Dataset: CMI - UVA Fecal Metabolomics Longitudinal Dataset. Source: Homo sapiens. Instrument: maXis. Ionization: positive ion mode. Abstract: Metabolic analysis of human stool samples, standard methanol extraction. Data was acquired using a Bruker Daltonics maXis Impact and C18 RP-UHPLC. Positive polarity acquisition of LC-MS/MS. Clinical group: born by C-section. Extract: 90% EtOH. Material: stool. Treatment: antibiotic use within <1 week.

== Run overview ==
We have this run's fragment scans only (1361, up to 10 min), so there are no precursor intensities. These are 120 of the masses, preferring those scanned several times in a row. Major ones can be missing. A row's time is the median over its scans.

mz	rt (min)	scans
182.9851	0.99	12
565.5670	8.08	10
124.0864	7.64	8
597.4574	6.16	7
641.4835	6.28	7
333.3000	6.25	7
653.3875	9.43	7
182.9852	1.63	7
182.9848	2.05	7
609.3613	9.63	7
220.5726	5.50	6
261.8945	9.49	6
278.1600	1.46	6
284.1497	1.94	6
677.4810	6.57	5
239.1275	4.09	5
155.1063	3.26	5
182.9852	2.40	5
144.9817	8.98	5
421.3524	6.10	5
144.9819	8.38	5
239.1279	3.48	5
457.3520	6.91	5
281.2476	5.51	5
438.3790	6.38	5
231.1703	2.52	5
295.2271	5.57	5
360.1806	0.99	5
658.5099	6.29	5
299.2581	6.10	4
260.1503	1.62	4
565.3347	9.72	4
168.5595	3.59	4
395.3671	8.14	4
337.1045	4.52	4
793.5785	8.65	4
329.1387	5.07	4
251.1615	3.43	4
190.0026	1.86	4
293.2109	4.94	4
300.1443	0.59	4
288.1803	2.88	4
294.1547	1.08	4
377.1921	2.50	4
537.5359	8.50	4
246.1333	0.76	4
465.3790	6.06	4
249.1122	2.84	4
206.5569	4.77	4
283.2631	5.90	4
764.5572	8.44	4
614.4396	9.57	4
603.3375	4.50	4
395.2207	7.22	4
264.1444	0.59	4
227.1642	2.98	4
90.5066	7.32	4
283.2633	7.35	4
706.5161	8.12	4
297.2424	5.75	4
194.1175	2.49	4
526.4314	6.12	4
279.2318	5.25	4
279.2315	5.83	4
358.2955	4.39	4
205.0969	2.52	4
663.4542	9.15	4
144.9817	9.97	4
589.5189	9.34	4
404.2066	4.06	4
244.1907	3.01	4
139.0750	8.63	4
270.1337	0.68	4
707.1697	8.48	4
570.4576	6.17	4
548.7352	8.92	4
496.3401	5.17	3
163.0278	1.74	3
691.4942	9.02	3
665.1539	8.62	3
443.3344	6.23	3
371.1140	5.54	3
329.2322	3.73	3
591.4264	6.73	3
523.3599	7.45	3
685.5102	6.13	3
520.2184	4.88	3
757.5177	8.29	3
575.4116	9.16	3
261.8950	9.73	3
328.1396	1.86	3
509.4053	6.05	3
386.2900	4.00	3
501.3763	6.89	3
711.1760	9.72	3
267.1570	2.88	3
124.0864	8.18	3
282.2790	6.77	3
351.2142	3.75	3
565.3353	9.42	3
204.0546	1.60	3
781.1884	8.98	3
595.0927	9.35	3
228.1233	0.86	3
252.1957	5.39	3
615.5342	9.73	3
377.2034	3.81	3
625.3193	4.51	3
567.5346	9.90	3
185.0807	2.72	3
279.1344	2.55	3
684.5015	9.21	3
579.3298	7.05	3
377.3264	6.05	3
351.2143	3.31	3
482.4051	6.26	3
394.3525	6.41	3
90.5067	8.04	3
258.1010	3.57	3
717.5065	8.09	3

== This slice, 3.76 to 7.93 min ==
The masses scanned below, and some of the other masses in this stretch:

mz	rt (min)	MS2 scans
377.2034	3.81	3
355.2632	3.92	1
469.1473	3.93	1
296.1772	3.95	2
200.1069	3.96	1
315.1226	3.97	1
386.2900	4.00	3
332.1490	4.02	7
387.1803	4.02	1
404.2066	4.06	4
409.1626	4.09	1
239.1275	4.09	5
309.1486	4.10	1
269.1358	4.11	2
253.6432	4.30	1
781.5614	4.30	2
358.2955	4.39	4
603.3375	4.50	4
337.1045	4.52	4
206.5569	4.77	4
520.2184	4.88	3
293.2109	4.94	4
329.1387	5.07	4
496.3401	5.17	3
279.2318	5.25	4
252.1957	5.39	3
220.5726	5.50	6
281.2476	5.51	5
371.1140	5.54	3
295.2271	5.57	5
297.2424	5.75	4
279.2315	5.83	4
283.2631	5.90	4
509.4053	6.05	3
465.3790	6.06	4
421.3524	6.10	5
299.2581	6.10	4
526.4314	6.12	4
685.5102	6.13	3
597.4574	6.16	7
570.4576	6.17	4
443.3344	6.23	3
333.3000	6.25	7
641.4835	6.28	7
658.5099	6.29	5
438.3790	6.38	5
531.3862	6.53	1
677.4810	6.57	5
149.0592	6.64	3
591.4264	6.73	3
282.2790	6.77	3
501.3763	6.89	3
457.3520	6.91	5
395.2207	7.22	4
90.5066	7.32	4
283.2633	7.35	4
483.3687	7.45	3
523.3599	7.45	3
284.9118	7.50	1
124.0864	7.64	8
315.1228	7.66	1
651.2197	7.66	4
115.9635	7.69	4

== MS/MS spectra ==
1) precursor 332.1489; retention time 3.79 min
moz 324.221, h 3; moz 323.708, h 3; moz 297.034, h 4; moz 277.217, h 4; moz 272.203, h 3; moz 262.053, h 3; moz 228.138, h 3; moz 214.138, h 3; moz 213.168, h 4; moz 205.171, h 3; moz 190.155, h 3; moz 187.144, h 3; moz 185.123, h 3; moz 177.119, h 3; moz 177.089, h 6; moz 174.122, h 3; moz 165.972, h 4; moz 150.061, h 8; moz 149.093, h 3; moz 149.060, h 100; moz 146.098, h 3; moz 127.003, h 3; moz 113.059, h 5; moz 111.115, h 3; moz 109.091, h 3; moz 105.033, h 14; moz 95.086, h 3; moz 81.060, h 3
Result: The ion is C18H22NO5+. A better scan would help confirm this.

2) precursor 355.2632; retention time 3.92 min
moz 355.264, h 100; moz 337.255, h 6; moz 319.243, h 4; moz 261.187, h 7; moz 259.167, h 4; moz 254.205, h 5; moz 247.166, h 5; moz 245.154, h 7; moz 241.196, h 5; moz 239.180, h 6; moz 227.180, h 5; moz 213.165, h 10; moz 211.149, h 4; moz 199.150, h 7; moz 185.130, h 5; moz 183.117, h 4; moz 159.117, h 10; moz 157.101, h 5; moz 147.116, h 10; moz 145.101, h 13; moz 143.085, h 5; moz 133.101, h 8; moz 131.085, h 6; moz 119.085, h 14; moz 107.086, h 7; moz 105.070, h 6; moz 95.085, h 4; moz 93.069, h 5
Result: C24H35O2+; most likely C24H38O4 as [M+H-2H2O]+. No structure assigned. Estimated probability 0.84. Class: Steroids and steroid derivatives.
Fragment ions: m/z 93.069 C7H9+ | m/z 95.085 C7H11+ | m/z 105.070 C8H9+ | m/z 107.086 C8H11+ | m/z 119.085 C9H11+ | m/z 131.085 C10H11+ | m/z 133.101 C10H13+ | m/z 143.085 C11H11+ | m/z 145.101 C11H13+ | m/z 147.116 C11H15+ | m/z 157.101 C12H13+ (C12H22O2 lost) | m/z 159.117 C12H15+ (C12H20O2 lost) | m/z 183.117 C14H15+ (C10H20O2 lost) | m/z 227.180 C17H23+ (C7H12O2 lost) | m/z 239.180 C18H23+ (C6H12O2 lost) | m/z 241.196 C18H25+ (C6H10O2 lost) | m/z 245.154 C16H21O2+ (C8H14 lost) | m/z 355.264 C24H35O2+ precursor
Structure candidates for C24H38O4 [M+H-2H2O]+, most likely first: CC(CCC(=O)O)C1CCC2C3C(O)CC4CCC=CC4(C)C3CC(O)C12C 0.13 | Apocholic acid, CC(CCC(=O)O)C1CCC2=C3CCC4CC(O)CCC4(C)C3CC(O)C21C 0.13 | none of these 0.74

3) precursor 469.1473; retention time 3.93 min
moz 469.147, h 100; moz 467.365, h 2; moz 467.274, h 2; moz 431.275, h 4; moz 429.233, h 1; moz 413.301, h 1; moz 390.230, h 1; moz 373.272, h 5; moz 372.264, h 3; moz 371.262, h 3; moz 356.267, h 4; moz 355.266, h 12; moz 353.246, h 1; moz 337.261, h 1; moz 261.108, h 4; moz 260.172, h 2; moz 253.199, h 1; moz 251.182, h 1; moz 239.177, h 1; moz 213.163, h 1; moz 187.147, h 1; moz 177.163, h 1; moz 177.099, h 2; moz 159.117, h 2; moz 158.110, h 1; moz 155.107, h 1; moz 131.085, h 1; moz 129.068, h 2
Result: The ion is C23H26NaO9+. This ion alone may not settle the call.

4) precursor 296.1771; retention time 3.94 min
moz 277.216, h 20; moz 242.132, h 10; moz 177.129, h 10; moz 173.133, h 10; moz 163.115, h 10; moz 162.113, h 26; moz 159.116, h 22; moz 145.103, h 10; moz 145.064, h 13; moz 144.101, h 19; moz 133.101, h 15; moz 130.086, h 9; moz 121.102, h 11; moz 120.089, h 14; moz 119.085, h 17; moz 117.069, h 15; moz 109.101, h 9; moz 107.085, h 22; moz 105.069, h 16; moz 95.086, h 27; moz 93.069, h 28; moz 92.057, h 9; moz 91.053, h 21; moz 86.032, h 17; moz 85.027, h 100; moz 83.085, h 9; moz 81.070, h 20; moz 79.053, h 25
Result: By mass alone: 133.101 C10H13+, 109.101 C8H13+, 105.069 C8H9+, 95.086 C7H11+, 93.069 C7H9+, 81.070 C6H9+.

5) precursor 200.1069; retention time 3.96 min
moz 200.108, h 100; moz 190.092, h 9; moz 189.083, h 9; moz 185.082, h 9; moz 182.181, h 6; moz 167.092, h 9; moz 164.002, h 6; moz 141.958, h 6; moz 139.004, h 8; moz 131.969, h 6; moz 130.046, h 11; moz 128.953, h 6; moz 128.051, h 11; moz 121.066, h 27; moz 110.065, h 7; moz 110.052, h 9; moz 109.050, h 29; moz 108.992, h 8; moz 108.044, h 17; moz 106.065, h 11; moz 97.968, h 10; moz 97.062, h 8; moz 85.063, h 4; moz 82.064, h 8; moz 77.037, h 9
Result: By mass alone: 108.044 C6H6NO+, 106.065 C7H8N+.

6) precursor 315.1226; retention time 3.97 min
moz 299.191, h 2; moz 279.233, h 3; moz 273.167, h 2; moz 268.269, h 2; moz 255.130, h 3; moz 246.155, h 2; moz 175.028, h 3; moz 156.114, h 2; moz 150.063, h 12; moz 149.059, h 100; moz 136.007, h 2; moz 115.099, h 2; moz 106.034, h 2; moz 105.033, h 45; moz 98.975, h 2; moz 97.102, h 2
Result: [M+H]+ of C18H18O5; a weak lead is Diethylene glycol dibenzoate, O=C(OCCOCCOC(=O)c1ccccc1)c1ccccc1 or something close to it. A better scan would help confirm this. Estimated probability 0.69.
Fragment ions: m/z 105.033 C7H5O+ | m/z 149.059 C9H9O2+ (C9H10O3 lost)
Structure candidates for C18H18O5 [M+H]+, most likely first: Diethylene glycol dibenzoate, O=C(OCCOCCOC(=O)c1ccccc1)c1ccccc1 0.38 | none of these 0.62

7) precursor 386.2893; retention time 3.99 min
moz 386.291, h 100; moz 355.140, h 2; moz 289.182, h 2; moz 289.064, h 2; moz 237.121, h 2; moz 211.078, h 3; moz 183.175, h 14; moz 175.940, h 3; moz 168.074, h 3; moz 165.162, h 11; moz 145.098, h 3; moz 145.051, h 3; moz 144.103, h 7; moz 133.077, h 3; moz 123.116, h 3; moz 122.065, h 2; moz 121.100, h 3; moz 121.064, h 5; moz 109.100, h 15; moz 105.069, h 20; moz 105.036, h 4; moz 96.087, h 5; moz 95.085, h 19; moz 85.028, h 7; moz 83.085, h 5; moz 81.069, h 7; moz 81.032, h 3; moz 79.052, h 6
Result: Ion formula probably C21H40NO5+. A better scan would help confirm this.

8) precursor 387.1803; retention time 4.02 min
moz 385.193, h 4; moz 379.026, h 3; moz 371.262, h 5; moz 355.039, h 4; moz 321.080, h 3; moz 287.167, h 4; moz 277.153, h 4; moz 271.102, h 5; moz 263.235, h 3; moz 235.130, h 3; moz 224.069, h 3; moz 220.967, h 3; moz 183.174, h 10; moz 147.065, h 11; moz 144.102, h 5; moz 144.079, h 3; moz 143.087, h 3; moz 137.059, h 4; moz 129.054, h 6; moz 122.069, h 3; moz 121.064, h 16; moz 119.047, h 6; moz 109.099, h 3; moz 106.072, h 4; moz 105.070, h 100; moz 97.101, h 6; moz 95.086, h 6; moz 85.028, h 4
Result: C22H27O6+; most likely C22H26O6 as [M+H]+. No structure assigned. Estimated probability 0.88.
Fragment ions: m/z 85.028 C4H5O2+ | m/z 95.086 C7H11+ | m/z 97.101 C7H13+ | m/z 105.070 C8H9+ | m/z 121.064 C8H9O+ | m/z 129.054 C6H9O3+ | m/z 147.065 C6H11O4+
Structure candidates for C22H26O6 [M+H]+, most likely first: Cc1ccc(C2OC3COC(c4ccc(C)cc4)OC3C(C(O)CO)O2)cc1 0.43 | none of these 0.57

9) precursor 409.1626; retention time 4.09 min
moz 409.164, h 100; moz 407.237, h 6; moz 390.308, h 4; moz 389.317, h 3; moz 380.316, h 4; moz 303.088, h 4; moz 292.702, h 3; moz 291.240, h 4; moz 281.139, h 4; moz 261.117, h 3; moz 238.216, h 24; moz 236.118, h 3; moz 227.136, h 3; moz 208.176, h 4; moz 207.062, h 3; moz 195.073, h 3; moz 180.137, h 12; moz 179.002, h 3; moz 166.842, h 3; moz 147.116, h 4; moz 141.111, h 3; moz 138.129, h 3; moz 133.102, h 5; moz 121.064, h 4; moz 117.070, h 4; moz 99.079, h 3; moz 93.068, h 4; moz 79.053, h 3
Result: Appears at about the same time as scan 8, and together they fit one molecule, C22H26O6, as [M+H]+ there and [M+Na]+ here. That would make the ion C22H26NaO6+.

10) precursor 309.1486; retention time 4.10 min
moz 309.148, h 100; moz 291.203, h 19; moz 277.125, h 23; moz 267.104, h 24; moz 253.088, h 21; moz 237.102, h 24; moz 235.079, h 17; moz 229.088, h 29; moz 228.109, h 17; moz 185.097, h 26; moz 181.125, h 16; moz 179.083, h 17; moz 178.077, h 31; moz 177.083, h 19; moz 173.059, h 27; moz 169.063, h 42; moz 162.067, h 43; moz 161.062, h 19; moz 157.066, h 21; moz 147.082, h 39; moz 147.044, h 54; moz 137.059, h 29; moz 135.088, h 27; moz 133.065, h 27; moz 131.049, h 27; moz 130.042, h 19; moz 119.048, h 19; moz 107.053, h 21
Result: Ion formula probably C20H21O3+.

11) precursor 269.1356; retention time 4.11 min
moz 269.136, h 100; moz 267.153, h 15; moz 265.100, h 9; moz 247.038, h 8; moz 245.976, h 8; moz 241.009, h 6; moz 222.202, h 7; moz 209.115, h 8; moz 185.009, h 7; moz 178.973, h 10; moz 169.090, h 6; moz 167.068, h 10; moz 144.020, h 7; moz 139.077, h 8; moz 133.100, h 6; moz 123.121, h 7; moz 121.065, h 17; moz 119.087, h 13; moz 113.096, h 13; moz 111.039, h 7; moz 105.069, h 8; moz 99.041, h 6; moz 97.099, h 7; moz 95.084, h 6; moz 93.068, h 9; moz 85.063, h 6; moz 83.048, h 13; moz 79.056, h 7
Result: Ion formula probably C12H22NaO5+. This ion alone may not settle the call.

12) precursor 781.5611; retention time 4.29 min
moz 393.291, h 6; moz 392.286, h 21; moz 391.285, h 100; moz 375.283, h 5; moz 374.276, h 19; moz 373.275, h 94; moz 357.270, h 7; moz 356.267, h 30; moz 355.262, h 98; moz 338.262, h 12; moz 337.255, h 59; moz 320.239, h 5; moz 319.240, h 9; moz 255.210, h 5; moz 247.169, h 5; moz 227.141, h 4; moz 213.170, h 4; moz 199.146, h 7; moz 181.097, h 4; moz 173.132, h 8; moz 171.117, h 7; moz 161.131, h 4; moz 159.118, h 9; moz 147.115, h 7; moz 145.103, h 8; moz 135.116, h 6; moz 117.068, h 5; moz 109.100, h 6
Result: Ion formula probably C48H77O8+. This ion alone may not settle the call.

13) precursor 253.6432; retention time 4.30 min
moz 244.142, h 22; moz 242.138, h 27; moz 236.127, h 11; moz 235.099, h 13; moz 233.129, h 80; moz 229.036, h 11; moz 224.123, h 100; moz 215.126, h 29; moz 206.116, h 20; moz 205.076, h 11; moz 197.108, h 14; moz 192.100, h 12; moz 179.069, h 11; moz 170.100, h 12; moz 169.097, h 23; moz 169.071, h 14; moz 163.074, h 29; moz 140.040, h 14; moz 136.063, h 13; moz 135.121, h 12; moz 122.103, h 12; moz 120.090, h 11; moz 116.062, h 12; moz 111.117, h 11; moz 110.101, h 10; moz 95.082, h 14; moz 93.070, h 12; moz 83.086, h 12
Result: Unassigned.

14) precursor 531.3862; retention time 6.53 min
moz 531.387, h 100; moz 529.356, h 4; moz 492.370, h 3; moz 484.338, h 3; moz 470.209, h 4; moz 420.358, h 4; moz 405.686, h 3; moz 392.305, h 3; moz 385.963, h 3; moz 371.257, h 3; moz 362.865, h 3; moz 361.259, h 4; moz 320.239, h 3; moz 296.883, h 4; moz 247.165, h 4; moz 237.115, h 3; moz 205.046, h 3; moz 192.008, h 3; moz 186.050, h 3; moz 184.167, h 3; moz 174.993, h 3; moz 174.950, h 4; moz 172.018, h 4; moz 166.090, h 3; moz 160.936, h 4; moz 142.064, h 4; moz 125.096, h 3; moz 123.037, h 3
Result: Ion formula probably C27H56NaO8+. This ion alone may not settle the call.

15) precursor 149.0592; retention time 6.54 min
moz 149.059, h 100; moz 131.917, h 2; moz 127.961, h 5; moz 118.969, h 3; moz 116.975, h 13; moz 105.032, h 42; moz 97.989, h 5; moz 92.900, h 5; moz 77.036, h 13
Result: The ion is C9H9O2+. A better scan would help confirm this.

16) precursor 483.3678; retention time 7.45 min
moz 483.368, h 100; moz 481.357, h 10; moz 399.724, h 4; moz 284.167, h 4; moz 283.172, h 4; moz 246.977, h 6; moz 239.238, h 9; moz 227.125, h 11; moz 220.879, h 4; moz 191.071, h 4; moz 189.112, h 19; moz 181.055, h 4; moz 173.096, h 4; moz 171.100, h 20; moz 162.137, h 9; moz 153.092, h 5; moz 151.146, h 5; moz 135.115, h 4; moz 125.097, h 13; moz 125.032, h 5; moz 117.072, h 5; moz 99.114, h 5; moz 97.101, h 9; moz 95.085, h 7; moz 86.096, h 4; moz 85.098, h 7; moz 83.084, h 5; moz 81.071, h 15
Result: By mass alone: 97.101 C7H13+, 95.085 C7H11+, 86.096 C5H12N+. Often a marker: 86.096 (leucine or isoleucine immonium); isomers are possible.

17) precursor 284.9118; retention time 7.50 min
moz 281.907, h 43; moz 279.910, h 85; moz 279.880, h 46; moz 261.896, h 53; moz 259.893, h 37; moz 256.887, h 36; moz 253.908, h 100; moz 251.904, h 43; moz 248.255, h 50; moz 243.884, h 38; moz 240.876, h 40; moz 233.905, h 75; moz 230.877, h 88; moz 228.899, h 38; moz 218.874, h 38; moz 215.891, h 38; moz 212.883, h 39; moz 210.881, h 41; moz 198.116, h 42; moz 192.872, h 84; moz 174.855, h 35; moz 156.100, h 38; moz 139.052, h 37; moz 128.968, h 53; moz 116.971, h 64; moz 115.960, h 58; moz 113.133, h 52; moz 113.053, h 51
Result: Likely inorganic or metal-containing ion. Estimated probability 0.65.

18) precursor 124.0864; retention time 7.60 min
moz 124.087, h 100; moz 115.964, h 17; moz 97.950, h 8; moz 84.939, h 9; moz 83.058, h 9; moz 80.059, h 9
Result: Likely inorganic or metal-containing ion. A better scan would help confirm this. Estimated probability 0.75.

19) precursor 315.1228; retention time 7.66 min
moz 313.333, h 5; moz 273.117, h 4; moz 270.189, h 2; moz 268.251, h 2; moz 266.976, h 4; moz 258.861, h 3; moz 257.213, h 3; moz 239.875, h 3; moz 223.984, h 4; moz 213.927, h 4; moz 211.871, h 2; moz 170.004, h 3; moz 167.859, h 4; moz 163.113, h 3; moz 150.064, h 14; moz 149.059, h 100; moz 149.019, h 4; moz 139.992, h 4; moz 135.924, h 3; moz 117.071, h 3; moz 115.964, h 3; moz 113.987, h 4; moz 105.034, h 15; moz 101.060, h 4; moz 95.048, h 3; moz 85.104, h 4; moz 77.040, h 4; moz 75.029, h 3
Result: [M+H]+ of C18H18O5; a weak lead is Diethylene glycol dibenzoate, O=C(OCCOCCOC(=O)c1ccccc1)c1ccccc1 or something close to it. A better scan would help confirm this. Estimated probability 0.54.
Fragment ions: m/z 149.059 C9H9O2+ (C9H10O3 lost)
Structure candidates for C18H18O5 [M+H]+, most likely first: Diethylene glycol dibenzoate, O=C(OCCOCCOC(=O)c1ccccc1)c1ccccc1 0.46 | none of these 0.54

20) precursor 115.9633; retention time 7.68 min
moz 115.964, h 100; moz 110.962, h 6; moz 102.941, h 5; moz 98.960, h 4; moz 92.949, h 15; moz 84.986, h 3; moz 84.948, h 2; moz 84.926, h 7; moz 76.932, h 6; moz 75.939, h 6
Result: Likely inorganic or metal-containing ion. Estimated probability 0.80.

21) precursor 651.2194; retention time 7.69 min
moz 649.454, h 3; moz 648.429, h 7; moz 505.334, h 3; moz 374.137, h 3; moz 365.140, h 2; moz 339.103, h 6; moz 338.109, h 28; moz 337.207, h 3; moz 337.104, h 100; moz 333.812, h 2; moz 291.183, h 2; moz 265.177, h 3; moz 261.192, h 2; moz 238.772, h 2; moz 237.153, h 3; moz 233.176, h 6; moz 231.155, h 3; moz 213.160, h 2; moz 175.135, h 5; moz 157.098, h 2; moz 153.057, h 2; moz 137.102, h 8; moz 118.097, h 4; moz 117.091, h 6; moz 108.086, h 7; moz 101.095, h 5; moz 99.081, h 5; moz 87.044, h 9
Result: The ion is C36H36NaO10+. A better scan would help confirm this. Estimated probability 0.96.
Fragment ions: m/z 87.044 C4H7O2+ | m/z 99.081 C6H11O+ | m/z 101.095 C6H13O+ | m/z 117.091 C6H13O2+ | m/z 337.104 C18H18NaO5+

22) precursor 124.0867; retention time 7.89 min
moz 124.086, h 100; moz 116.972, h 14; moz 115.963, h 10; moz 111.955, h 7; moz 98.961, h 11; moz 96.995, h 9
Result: The ion is C6H10N3+. A better scan would help confirm this.

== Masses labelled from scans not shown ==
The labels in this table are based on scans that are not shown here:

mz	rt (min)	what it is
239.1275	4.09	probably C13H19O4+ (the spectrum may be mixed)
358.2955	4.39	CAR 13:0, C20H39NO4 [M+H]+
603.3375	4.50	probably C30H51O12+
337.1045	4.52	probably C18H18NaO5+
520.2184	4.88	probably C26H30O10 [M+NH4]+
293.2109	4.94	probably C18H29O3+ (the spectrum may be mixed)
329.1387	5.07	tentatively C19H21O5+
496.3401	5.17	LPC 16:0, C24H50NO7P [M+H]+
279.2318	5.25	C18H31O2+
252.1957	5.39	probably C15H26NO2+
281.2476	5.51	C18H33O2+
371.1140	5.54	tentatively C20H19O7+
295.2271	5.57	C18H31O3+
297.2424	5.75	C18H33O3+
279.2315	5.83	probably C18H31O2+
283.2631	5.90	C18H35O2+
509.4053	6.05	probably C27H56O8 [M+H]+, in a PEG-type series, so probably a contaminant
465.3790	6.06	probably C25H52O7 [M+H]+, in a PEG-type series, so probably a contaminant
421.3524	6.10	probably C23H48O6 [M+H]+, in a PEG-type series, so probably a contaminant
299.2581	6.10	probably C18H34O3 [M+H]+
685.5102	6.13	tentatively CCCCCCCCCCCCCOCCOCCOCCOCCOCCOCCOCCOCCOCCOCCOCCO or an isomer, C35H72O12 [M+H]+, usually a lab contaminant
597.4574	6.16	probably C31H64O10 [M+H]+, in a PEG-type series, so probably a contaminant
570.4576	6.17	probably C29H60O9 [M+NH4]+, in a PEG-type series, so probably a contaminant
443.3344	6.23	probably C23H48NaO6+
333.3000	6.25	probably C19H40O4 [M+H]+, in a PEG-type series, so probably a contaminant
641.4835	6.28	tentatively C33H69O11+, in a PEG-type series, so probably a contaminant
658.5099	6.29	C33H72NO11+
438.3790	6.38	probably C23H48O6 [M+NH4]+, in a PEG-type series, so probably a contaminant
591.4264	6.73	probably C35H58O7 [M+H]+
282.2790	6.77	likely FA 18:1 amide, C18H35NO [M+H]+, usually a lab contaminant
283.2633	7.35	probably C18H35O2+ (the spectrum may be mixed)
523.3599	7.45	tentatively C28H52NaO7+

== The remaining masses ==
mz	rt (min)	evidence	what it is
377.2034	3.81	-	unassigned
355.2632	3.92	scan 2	probably C24H38O4 [M+H-2H2O]+
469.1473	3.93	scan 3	probably C23H26NaO9+
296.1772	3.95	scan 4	unassigned
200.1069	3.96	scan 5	unassigned
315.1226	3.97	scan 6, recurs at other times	tentatively Diethylene glycol dibenzoate or an isomer, C18H18O5 [M+H]+, usually a lab contaminant (perhaps background, or a peak's tail)
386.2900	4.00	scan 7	tentatively C21H40NO5+
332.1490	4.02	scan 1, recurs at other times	probably C18H22NO5+ (perhaps background, or a peak's tail)
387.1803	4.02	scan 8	probably C22H26O6 [M+H]+
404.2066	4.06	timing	probably [M+NH4]+ of the molecule that gives 387.1803 (C22H26O6)
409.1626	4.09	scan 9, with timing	probably [M+Na]+ of the molecule that gives 387.1803 (C22H26O6)
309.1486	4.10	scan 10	tentatively C20H21O3+
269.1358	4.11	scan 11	tentatively C12H22NaO5+
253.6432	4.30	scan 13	unassigned
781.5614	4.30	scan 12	tentatively C48H77O8+
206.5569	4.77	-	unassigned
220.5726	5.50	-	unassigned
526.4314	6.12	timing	probably [M+NH4]+ of the molecule that gives 509.4053 (C27H56O8), in a PEG-type series, so probably a contaminant
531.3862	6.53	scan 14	tentatively C27H56NaO8+
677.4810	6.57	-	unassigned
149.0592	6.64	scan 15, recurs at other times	probably C9H9O2+ (perhaps background, or a peak's tail)
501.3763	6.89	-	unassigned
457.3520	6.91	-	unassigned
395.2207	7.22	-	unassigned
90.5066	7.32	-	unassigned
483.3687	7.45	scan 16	unassigned
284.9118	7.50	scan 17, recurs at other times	probably an inorganic or metal-containing ion (perhaps background, or a peak's tail)
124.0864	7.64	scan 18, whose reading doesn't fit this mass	unassigned
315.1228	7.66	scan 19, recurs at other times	tentatively Diethylene glycol dibenzoate or an isomer, C18H18O5 [M+H]+, usually a lab contaminant (perhaps background, or a peak's tail)
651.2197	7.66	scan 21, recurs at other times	probably C36H36NaO10+ (perhaps background, or a peak's tail)
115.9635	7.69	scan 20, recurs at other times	probably an inorganic or metal-containing ion (perhaps background, or a peak's tail)

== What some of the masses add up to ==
- At 4.02 min, 3 masses probably come from one molecule, C22H26O6: 387.1803 [M+H]+, 409.1626 [M+Na]+ and 404.2066 [M+NH4]+.
- At 6.05 min, 2 masses probably come from one molecule, C27H56O8, in a PEG-type series, so probably a contaminant: 509.4053 [M+H]+ and 526.4314 [M+NH4]+.